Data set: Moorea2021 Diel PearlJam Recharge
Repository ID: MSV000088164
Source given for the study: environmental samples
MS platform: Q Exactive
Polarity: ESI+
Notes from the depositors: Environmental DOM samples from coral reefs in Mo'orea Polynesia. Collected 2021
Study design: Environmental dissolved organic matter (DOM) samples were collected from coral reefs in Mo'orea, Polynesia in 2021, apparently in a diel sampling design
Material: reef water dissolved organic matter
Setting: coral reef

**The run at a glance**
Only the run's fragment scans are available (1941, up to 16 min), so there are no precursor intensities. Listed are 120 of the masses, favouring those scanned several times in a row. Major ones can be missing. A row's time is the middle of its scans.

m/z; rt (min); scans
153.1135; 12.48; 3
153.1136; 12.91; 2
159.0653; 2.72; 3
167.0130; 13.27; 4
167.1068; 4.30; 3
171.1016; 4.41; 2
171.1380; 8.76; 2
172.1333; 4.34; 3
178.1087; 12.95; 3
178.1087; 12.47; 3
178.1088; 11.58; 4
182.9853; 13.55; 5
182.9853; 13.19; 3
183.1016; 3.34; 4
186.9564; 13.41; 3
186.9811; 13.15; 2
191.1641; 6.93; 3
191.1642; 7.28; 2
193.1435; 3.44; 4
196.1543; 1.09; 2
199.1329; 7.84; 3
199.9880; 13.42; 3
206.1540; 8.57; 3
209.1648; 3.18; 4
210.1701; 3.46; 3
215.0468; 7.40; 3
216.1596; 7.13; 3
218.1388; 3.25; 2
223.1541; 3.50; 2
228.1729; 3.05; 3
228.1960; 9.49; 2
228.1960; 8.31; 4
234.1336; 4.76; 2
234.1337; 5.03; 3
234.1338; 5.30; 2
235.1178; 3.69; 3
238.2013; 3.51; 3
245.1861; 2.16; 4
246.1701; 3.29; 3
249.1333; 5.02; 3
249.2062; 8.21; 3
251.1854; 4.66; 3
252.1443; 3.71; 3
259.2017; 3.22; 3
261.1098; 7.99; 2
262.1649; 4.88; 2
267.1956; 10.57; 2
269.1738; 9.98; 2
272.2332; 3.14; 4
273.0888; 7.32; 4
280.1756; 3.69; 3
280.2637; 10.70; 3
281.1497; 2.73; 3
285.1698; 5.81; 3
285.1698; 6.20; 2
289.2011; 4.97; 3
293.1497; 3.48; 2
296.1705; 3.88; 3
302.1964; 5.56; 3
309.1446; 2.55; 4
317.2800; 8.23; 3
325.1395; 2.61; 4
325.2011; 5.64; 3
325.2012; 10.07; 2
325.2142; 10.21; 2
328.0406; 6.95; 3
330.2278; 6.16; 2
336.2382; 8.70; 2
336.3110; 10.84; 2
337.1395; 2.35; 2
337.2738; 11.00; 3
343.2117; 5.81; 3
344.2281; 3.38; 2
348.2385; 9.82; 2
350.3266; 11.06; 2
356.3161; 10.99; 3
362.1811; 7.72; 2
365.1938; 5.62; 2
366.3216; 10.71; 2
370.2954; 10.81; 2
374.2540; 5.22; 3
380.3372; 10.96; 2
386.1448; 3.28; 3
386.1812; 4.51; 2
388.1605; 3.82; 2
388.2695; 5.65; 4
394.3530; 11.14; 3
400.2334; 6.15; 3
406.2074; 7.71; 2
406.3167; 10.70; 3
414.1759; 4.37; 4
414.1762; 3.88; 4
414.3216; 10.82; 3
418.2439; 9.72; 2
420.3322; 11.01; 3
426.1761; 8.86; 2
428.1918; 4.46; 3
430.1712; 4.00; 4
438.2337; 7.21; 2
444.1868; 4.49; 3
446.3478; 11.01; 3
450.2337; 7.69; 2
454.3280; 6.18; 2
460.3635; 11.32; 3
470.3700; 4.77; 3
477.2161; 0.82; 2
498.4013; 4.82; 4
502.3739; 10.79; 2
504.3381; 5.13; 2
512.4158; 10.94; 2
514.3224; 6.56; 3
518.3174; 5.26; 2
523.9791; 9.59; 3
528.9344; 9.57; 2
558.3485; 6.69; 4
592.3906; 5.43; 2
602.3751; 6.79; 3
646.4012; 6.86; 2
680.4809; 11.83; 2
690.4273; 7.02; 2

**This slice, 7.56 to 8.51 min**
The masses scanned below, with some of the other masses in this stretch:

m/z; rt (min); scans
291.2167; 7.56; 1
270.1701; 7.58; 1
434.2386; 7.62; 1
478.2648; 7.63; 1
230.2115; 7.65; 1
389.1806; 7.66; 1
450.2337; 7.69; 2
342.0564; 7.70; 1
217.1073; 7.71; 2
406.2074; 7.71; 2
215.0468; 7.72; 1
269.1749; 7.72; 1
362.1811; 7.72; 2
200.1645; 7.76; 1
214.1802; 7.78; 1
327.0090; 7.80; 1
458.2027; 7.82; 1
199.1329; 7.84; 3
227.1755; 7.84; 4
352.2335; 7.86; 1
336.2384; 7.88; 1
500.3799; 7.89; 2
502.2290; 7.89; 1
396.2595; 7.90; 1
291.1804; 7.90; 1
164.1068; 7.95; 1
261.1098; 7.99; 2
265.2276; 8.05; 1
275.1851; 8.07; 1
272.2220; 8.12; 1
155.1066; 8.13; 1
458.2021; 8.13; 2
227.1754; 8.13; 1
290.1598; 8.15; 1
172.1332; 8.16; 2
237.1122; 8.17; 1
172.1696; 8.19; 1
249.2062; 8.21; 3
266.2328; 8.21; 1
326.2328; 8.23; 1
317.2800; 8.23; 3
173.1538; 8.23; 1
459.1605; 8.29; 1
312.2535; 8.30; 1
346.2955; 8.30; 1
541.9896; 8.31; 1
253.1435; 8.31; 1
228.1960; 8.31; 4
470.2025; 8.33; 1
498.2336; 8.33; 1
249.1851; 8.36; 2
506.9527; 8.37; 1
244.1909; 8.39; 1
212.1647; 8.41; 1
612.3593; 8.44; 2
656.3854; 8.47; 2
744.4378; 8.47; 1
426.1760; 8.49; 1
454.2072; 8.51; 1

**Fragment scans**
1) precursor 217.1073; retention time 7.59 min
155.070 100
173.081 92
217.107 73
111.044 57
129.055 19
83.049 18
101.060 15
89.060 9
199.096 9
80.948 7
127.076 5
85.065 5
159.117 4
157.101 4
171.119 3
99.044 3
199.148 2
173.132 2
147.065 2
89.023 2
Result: Ion formula C10H17O5+; adduct and structure open.
Assigned peaks:
217.107: C10H17O5+ precursor
199.096: C10H15O4+ loss of H2O
173.081: C8H13O4+ loss of C2H4O
155.070: C8H11O3+ loss of C2H6O2
129.055: C6H9O3+ loss of C4H8O2
127.076: C7H11O2+ loss of C3H6O3
111.044: C6H7O2+ loss of C4H10O3
101.060: C5H9O2+ loss of C5H8O3
89.060: C4H9O2+ loss of C6H8O3
85.065: C5H9O+ loss of C5H8O4
83.049: C5H7O+ loss of C5H10O4

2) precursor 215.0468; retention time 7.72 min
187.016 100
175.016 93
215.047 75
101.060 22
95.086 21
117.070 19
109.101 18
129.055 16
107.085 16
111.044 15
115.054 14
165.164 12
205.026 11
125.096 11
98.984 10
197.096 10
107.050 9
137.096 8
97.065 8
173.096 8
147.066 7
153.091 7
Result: Tentative composition C9H12O4P+.
Assigned peaks:
215.047: C9H12O4P+ precursor
187.016: C7H8O4P+ loss of C2H4
175.016: C6H8O4P+ loss of C3H4
117.070: C9H9+ loss of H3PO4
115.054: C9H7+
107.085: C8H11+ loss of CHO4P
107.050: C7H7O+ loss of C2H5O3P
98.984: H4O4P+ loss of C9H8
97.065: C6H9O+ loss of C3H3O3P
95.086: C7H11+ loss of C2HO4P

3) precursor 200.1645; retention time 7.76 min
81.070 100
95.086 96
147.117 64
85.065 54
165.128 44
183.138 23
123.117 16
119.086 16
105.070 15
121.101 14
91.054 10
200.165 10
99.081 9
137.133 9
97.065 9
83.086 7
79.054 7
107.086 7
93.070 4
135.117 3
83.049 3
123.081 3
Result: Ion formula C11H22NO2+; adduct and structure open.
Assigned peaks:
200.165: C11H22NO2+ precursor
183.138: C11H19O2+ loss of NH3
165.128: C11H17O+ loss of H2O + NH3
147.117: C11H15+ loss of 2 H2O + NH3
137.133: C10H17+ loss of CH5NO2
123.117: C9H15+ loss of C2H7NO2
121.101: C9H13+
119.086: C9H11+
107.086: C8H11+
105.070: C8H9+
99.081: C6H11O+ loss of C5H11NO
97.065: C6H9O+ loss of C5H13NO
95.086: C7H11+ loss of C4H11NO2
93.070: C7H9+
91.054: C7H7+
85.065: C5H9O+ loss of C6H13NO
83.086: C6H11+ loss of C5H11NO2
81.070: C6H9+ loss of C5H13NO2
79.054: C6H7+

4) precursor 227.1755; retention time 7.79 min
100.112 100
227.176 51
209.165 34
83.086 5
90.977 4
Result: Ion formula C12H23N2O2+; adduct and structure open.
Assigned peaks:
227.176: C12H23N2O2+ precursor
209.165: C12H21N2O+ loss of H2O
100.112: C6H14N+ loss of C6H9NO2
83.086: C6H11+ loss of C6H12N2O2

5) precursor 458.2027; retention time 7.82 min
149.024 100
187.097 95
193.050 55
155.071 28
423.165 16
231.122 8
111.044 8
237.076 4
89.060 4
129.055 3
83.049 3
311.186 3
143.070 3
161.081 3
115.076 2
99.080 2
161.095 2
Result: Ion C21H32NO10+, likely [M+NH4]+ of C21H28O10; structure open. Class: Carboxylic acids and derivatives.
Assigned peaks:
423.165: C21H27O9+ loss of H2O + NH3
237.076: C12H13O5+
231.122: C11H19O5+
193.050: C10H9O4+
187.097: C9H15O4+
155.071: C8H11O3+
149.024: C8H5O3+
111.044: C6H7O2+
89.060: C4H9O2+

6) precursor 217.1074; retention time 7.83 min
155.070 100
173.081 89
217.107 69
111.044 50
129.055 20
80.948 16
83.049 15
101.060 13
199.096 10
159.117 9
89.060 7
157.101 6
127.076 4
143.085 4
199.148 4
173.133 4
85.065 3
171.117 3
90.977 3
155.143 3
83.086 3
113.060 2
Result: Ion formula C10H17O5+; adduct and structure open. May be an in-source fragment.
Assigned peaks:
217.107: C10H17O5+ precursor
199.096: C10H15O4+ loss of H2O
173.081: C8H13O4+ loss of C2H4O
155.070: C8H11O3+ loss of C2H6O2
129.055: C6H9O3+ loss of C4H8O2
127.076: C7H11O2+ loss of C3H6O3
111.044: C6H7O2+ loss of C4H10O3
101.060: C5H9O2+ loss of C5H8O3
89.060: C4H9O2+ loss of C6H8O3
83.049: C5H7O+ loss of C5H10O4

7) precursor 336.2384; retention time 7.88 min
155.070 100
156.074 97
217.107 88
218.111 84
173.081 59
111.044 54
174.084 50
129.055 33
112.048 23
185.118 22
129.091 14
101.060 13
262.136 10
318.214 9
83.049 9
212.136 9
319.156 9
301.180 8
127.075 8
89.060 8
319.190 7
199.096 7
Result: Tentative composition C16H34NO6+. Much of the strong signal is not assigned to this ion.

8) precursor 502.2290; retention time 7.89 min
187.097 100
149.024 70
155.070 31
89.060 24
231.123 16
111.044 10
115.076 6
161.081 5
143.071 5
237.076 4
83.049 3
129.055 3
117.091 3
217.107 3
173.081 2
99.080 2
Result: Ion C23H36NO11+, likely [M+NH4]+ of C23H32O11; structure open.
Assigned peaks:
231.123: C11H19O5+
187.097: C9H15O4+
161.081: C7H13O4+
155.070: C8H11O3+
149.024: C8H5O3+
143.071: C7H11O3+
115.076: C6H11O2+
111.044: C6H7O2+
89.060: C4H9O2+

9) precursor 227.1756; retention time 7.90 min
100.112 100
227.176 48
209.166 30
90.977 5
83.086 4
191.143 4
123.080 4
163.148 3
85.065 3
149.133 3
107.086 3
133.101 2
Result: Ion formula C12H23N2O2+; adduct and structure open.
Assigned peaks:
227.176: C12H23N2O2+ precursor
209.166: C12H21N2O+ loss of H2O
100.112: C6H14N+ loss of C6H9NO2
83.086: C6H11+ loss of C6H12N2O2

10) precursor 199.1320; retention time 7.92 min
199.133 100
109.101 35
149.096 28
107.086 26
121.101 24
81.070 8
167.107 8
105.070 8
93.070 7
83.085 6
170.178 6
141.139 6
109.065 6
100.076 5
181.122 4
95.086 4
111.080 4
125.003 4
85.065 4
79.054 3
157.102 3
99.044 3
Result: Ion formula C11H19O3+; adduct and structure open.
Assigned peaks:
199.133: C11H19O3+ precursor
181.122: C11H17O2+ loss of H2O
167.107: C10H15O2+ loss of CH4O
149.096: C10H13O+
121.101: C9H13+ loss of C2H6O3
111.080: C7H11O+ loss of C4H8O2
109.101: C8H13+ loss of C3H6O3
109.065: C7H9O+ loss of C4H10O2
107.086: C8H11+ loss of C3H8O3
105.070: C8H9+
99.044: C5H7O2+ loss of C6H12O
95.086: C7H11+ loss of C4H8O3
93.070: C7H9+ loss of C4H10O3
85.065: C5H9O+ loss of C6H10O2
83.085: C6H11+ loss of C5H8O3
81.070: C6H9+ loss of C5H10O3
79.054: C6H7+ loss of C5H12O3

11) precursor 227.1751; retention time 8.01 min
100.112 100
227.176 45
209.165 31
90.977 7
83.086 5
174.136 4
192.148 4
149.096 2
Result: Ion formula C12H23N2O2+; adduct and structure open.
Assigned peaks:
227.176: C12H23N2O2+ precursor
209.165: C12H21N2O+ loss of H2O
100.112: C6H14N+ loss of C6H9NO2
83.086: C6H11+ loss of C6H12N2O2

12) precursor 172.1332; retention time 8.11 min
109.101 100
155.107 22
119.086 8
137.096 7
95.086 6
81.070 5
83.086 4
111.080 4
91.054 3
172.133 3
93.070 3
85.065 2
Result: Ion formula C9H18NO2+; adduct and structure open.
Assigned peaks:
172.133: C9H18NO2+ precursor
155.107: C9H15O2+ loss of NH3
137.096: C9H13O+ loss of H2O + NH3
119.086: C9H11+ loss of 2 H2O + NH3
109.101: C8H13+ loss of CH5NO2
95.086: C7H11+ loss of C2H7NO2
83.086: C6H11+ loss of C3H7NO2
81.070: C6H9+ loss of C3H9NO2

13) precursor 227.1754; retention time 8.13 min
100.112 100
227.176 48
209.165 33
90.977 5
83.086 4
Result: Ion formula C12H23N2O2+; adduct and structure open.
Assigned peaks:
227.176: C12H23N2O2+ precursor
209.165: C12H21N2O+ loss of H2O
100.112: C6H14N+ loss of C6H9NO2
83.086: C6H11+ loss of C6H12N2O2

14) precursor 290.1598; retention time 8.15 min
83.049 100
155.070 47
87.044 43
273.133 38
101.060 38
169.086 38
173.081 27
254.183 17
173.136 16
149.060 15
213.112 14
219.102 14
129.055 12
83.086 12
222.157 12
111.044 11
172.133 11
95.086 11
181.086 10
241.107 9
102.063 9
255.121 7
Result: Ion formula C13H24NO6+; adduct and structure open. This scan alone may not settle the call.
Assigned peaks:
273.133: C13H21O6+ loss of NH3
241.107: C12H17O5+
219.102: C13H15O3+
213.112: C11H17O4+ loss of C2H7NO2
181.086: C10H13O3+
173.081: C8H13O4+ loss of C5H11NO2
172.133: C9H18NO2+ loss of C4H6O4
169.086: C9H13O3+ loss of C4H11NO3
155.070: C8H11O3+ loss of C5H13NO3
149.060: C9H9O2+
129.055: C6H9O3+ loss of C7H15NO3
111.044: C6H7O2+ loss of C7H17NO4
101.060: C5H9O2+ loss of C8H15NO4
95.086: C7H11+ loss of C6H13NO6
87.044: C4H7O2+
83.086: C6H11+
83.049: C5H7O+

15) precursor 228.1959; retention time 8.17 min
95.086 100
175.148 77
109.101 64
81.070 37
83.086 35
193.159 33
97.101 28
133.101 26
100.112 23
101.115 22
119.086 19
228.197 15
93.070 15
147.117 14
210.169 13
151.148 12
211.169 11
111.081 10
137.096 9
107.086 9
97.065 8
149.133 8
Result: Ion formula C13H26NO2+; adduct and structure open. Class: Fatty Acyls.
Assigned peaks:
228.197: C13H26NO2+ precursor
211.169: C13H23O2+ loss of NH3
193.159: C13H21O+ loss of H2O + NH3
175.148: C13H19+ loss of 2 H2O + NH3
151.148: C11H19+ loss of C2H7NO2
149.133: C11H17+
147.117: C11H15+
133.101: C10H13+
119.086: C9H11+
111.081: C7H11O+ loss of C6H15NO
109.101: C8H13+ loss of C5H13NO2
107.086: C8H11+
100.112: C6H14N+ loss of C7H12O2
97.101: C7H13+ loss of C6H13NO2
97.065: C6H9O+ loss of C7H17NO
95.086: C7H11+ loss of C6H15NO2
93.070: C7H9+
83.086: C6H11+ loss of C7H15NO2
81.070: C6H9+ loss of C7H17NO2

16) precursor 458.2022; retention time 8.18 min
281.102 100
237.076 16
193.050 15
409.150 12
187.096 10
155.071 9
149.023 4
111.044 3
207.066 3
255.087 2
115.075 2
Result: Ion C21H32NO10+, likely [M+NH4]+ of C21H28O10; structure open.
Assigned peaks:
409.150: C20H25O9+
281.102: C14H17O6+ loss of C7H15NO4
237.076: C12H13O5+
193.050: C10H9O4+
187.096: C9H15O4+
155.071: C8H11O3+
149.023: C8H5O3+

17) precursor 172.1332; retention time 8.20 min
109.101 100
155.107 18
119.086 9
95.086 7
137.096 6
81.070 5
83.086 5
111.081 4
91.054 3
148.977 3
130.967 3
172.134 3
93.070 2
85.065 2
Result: Ion formula C9H18NO2+; adduct and structure open.
Assigned peaks:
172.134: C9H18NO2+ precursor
155.107: C9H15O2+ loss of NH3
137.096: C9H13O+ loss of H2O + NH3
119.086: C9H11+ loss of 2 H2O + NH3
111.081: C7H11O+ loss of C2H7NO
109.101: C8H13+ loss of CH5NO2
95.086: C7H11+ loss of C2H7NO2
83.086: C6H11+ loss of C3H7NO2
81.070: C6H9+ loss of C3H9NO2

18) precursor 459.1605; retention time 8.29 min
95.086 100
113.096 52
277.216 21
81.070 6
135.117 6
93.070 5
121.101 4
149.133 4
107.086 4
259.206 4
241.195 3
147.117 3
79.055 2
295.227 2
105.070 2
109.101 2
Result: By mass alone: 135.117 C10H15+, 113.096 C7H13O+, 95.086 C7H11+, 81.070 C6H9+. Ranked ion formulas (unconfirmed): C25H29Cl2N2O2+, score 0.08. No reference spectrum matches.

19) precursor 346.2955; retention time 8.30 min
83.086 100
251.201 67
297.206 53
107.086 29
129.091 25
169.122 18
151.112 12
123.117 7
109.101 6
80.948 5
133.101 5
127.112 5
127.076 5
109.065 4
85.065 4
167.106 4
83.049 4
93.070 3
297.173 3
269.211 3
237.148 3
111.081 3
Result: Ion C19H40NO4+, likely [M+NH4]+ of C19H36O4; structure open.
Assigned peaks:
251.201: C16H27O2+
169.122: C10H17O2+
151.112: C10H15O+
133.101: C10H13+
129.091: C7H13O2+
127.112: C8H15O+
127.076: C7H11O2+
123.117: C9H15+
109.101: C8H13+
107.086: C8H11+
83.086: C6H11+

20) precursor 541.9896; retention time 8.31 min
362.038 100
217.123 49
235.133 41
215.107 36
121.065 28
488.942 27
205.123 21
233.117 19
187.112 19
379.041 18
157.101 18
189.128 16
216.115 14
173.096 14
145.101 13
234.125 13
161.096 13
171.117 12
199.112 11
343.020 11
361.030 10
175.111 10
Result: By mass alone: 171.117 C13H15+, 157.101 C12H13+, 145.101 C11H13+, 121.065 C8H9O+. Formula: undetermined. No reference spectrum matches.

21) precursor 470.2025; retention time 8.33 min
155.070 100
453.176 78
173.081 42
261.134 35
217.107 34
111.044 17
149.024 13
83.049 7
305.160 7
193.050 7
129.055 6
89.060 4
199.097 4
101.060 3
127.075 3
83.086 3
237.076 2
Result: Ion C22H32NO10+, likely [M+NH4]+ of C22H28O10; structure open. Class: Carboxylic acids and derivatives.
Assigned peaks:
453.176: C22H29O10+ loss of NH3
305.160: C14H25O7+ loss of C8H7NO3
261.134: C12H21O6+
217.107: C10H17O5+
199.097: C10H15O4+
193.050: C10H9O4+
173.081: C8H13O4+
155.070: C8H11O3+
149.024: C8H5O3+
129.055: C6H9O3+
111.044: C6H7O2+
89.060: C4H9O2+
83.049: C5H7O+
Structure candidates for C22H28O10 [M+NH4]+, most likely first:
O=C1CCCCC(=O)OCCOCCOC(=O)c2ccccc2C(=O)OCCOCCO1: 0.43
O=C1CCCCC(=O)OCCOCCOC(=O)c2cccc(c2)C(=O)OCCOCCO1: 0.05
O=C1CCCCC(=O)OCCOC(=O)c2ccccc2C(=O)OCCOCCOCCO1 (in silico): 0.04
none of these: 0.48

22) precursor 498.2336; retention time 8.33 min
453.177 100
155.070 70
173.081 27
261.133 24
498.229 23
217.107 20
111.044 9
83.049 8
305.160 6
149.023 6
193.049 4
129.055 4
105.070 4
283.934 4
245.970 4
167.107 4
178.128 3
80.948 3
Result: Tentative composition C24H36NO10+. This scan alone may not settle the call.
Assigned peaks:
498.229: C24H36NO10+ precursor
453.177: C22H29O10+ loss of C2H7N
305.160: C14H25O7+ loss of C10H11NO3
261.133: C12H21O6+
217.107: C10H17O5+
193.049: C10H9O4+
173.081: C8H13O4+
155.070: C8H11O3+
149.023: C8H5O3+
129.055: C6H9O3+
111.044: C6H7O2+
105.070: C8H9+
83.049: C5H7O+

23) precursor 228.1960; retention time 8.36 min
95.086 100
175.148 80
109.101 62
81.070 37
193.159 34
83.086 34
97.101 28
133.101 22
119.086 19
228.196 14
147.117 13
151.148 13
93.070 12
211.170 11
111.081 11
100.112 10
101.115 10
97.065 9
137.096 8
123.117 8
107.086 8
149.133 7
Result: Ion formula C13H26NO2+; adduct and structure open. Class: Fatty Acyls.
Assigned peaks:
228.196: C13H26NO2+ precursor
211.170: C13H23O2+ loss of NH3
193.159: C13H21O+ loss of H2O + NH3
175.148: C13H19+ loss of 2 H2O + NH3
151.148: C11H19+ loss of C2H7NO2
149.133: C11H17+
147.117: C11H15+
133.101: C10H13+
123.117: C9H15+ loss of C4H11NO2
119.086: C9H11+
111.081: C7H11O+ loss of C6H15NO
109.101: C8H13+ loss of C5H13NO2
107.086: C8H11+
100.112: C6H14N+ loss of C7H12O2
97.101: C7H13+ loss of C6H13NO2
97.065: C6H9O+ loss of C7H17NO
95.086: C7H11+ loss of C6H15NO2
93.070: C7H9+
83.086: C6H11+ loss of C7H15NO2
81.070: C6H9+ loss of C7H17NO2

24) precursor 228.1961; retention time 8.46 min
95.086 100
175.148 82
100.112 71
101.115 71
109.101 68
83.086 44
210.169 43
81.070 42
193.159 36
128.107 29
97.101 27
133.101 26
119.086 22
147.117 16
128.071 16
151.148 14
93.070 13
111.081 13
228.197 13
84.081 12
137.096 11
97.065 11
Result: Ion formula C13H26NO2+; adduct and structure open.
Assigned peaks:
228.197: C13H26NO2+ precursor
193.159: C13H21O+ loss of H2O + NH3
175.148: C13H19+ loss of 2 H2O + NH3
151.148: C11H19+ loss of C2H7NO2
147.117: C11H15+
133.101: C10H13+
128.107: C7H14NO+ loss of C6H12O
128.071: C6H10NO2+ loss of C7H16
119.086: C9H11+
111.081: C7H11O+ loss of C6H15NO
109.101: C8H13+ loss of C5H13NO2
100.112: C6H14N+ loss of C7H12O2
97.101: C7H13+ loss of C6H13NO2
97.065: C6H9O+ loss of C7H17NO
95.086: C7H11+ loss of C6H15NO2
93.070: C7H9+
84.081: C5H10N+ loss of C8H16O2
83.086: C6H11+ loss of C7H15NO2
81.070: C6H9+ loss of C7H17NO2

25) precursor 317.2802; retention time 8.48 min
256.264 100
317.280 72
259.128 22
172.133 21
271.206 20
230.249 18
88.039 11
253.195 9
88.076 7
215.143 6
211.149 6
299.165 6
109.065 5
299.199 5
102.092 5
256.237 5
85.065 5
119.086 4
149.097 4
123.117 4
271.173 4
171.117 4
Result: By mass alone: 172.133 C9H18NO2+, 109.065 C7H9O+, 88.076 C4H10NO+, 88.039 C3H6NO2+. Ranked ion formulas (unconfirmed): C17H37N2O3+, score 0.17. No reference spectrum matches.

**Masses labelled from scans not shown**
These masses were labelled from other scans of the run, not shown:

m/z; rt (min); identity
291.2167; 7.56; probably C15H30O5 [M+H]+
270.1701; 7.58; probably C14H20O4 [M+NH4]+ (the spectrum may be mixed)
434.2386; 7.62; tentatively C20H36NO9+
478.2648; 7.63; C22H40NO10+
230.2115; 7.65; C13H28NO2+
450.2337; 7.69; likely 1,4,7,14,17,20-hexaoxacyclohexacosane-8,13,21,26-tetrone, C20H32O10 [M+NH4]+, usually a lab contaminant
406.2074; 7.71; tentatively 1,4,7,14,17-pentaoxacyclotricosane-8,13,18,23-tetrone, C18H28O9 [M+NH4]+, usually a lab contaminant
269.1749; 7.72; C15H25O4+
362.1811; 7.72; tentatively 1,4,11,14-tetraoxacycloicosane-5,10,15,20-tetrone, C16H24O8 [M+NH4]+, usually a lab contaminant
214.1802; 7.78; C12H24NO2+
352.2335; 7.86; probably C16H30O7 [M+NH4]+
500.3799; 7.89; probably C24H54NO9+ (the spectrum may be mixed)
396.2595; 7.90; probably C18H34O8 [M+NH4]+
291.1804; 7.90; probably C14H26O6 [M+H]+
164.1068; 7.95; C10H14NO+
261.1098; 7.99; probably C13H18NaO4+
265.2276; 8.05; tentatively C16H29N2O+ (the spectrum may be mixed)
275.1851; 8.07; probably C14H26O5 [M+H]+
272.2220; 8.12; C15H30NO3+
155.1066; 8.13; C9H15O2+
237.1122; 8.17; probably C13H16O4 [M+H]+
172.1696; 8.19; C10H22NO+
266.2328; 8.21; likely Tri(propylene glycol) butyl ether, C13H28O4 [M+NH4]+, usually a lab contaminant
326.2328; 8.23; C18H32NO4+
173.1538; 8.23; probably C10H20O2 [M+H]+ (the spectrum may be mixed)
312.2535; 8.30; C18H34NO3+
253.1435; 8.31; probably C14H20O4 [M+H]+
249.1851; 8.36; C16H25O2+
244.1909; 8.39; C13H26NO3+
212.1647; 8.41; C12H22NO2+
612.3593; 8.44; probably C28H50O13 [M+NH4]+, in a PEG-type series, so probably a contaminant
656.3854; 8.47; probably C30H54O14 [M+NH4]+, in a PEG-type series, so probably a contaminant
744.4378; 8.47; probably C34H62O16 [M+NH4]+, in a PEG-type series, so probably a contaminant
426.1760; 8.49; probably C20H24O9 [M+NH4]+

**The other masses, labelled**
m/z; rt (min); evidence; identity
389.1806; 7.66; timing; probably [M+H]+ of the molecule that gives 406.2074 (C18H28O9), usually a lab contaminant
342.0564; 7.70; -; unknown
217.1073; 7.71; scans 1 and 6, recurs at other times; C10H17O5+ (perhaps background, or a peak's tail)
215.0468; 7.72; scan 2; tentatively C9H12O4P+
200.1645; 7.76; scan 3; C11H22NO2+
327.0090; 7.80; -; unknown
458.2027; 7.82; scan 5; probably C21H28O10 [M+NH4]+
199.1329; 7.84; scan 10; C11H19O3+
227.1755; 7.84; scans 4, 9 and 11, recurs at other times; C12H23N2O2+ (perhaps background, or a peak's tail)
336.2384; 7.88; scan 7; tentatively C16H34NO6+ (the spectrum may be mixed)
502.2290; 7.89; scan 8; probably C23H32O11 [M+NH4]+
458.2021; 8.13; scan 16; probably C21H28O10 [M+NH4]+
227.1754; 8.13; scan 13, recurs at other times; C12H23N2O2+ (perhaps background, or a peak's tail)
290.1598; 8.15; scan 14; probably C13H24NO6+
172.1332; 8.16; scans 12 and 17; C9H18NO2+
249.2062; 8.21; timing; probably [M+H]+ of the molecule that gives 266.2328 (likely Tri(propylene glycol) butyl ether), usually a lab contaminant
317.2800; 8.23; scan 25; unknown
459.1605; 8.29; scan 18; unknown
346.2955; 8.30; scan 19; probably C19H36O4 [M+NH4]+
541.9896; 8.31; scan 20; unknown
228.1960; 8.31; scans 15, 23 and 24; C13H26NO2+
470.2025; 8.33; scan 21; probably C22H28O10 [M+NH4]+
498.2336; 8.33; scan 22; tentatively C24H36NO10+
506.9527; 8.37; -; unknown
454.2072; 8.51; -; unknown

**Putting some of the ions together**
- At 7.71 min, 2 masses probably come from one molecule, tentatively 1,4,7,14,17-pentaoxacyclotricosane-8,13,18,23-tetrone (C18H28O9), usually a lab contaminant: 406.2074 [M+NH4]+ and 389.1806 [M+H]+.
- At 8.21 min, 2 masses probably come from one molecule, likely Tri(propylene glycol) butyl ether (C13H28O4), usually a lab contaminant: 266.2328 [M+NH4]+ and 249.2062 [M+H]+.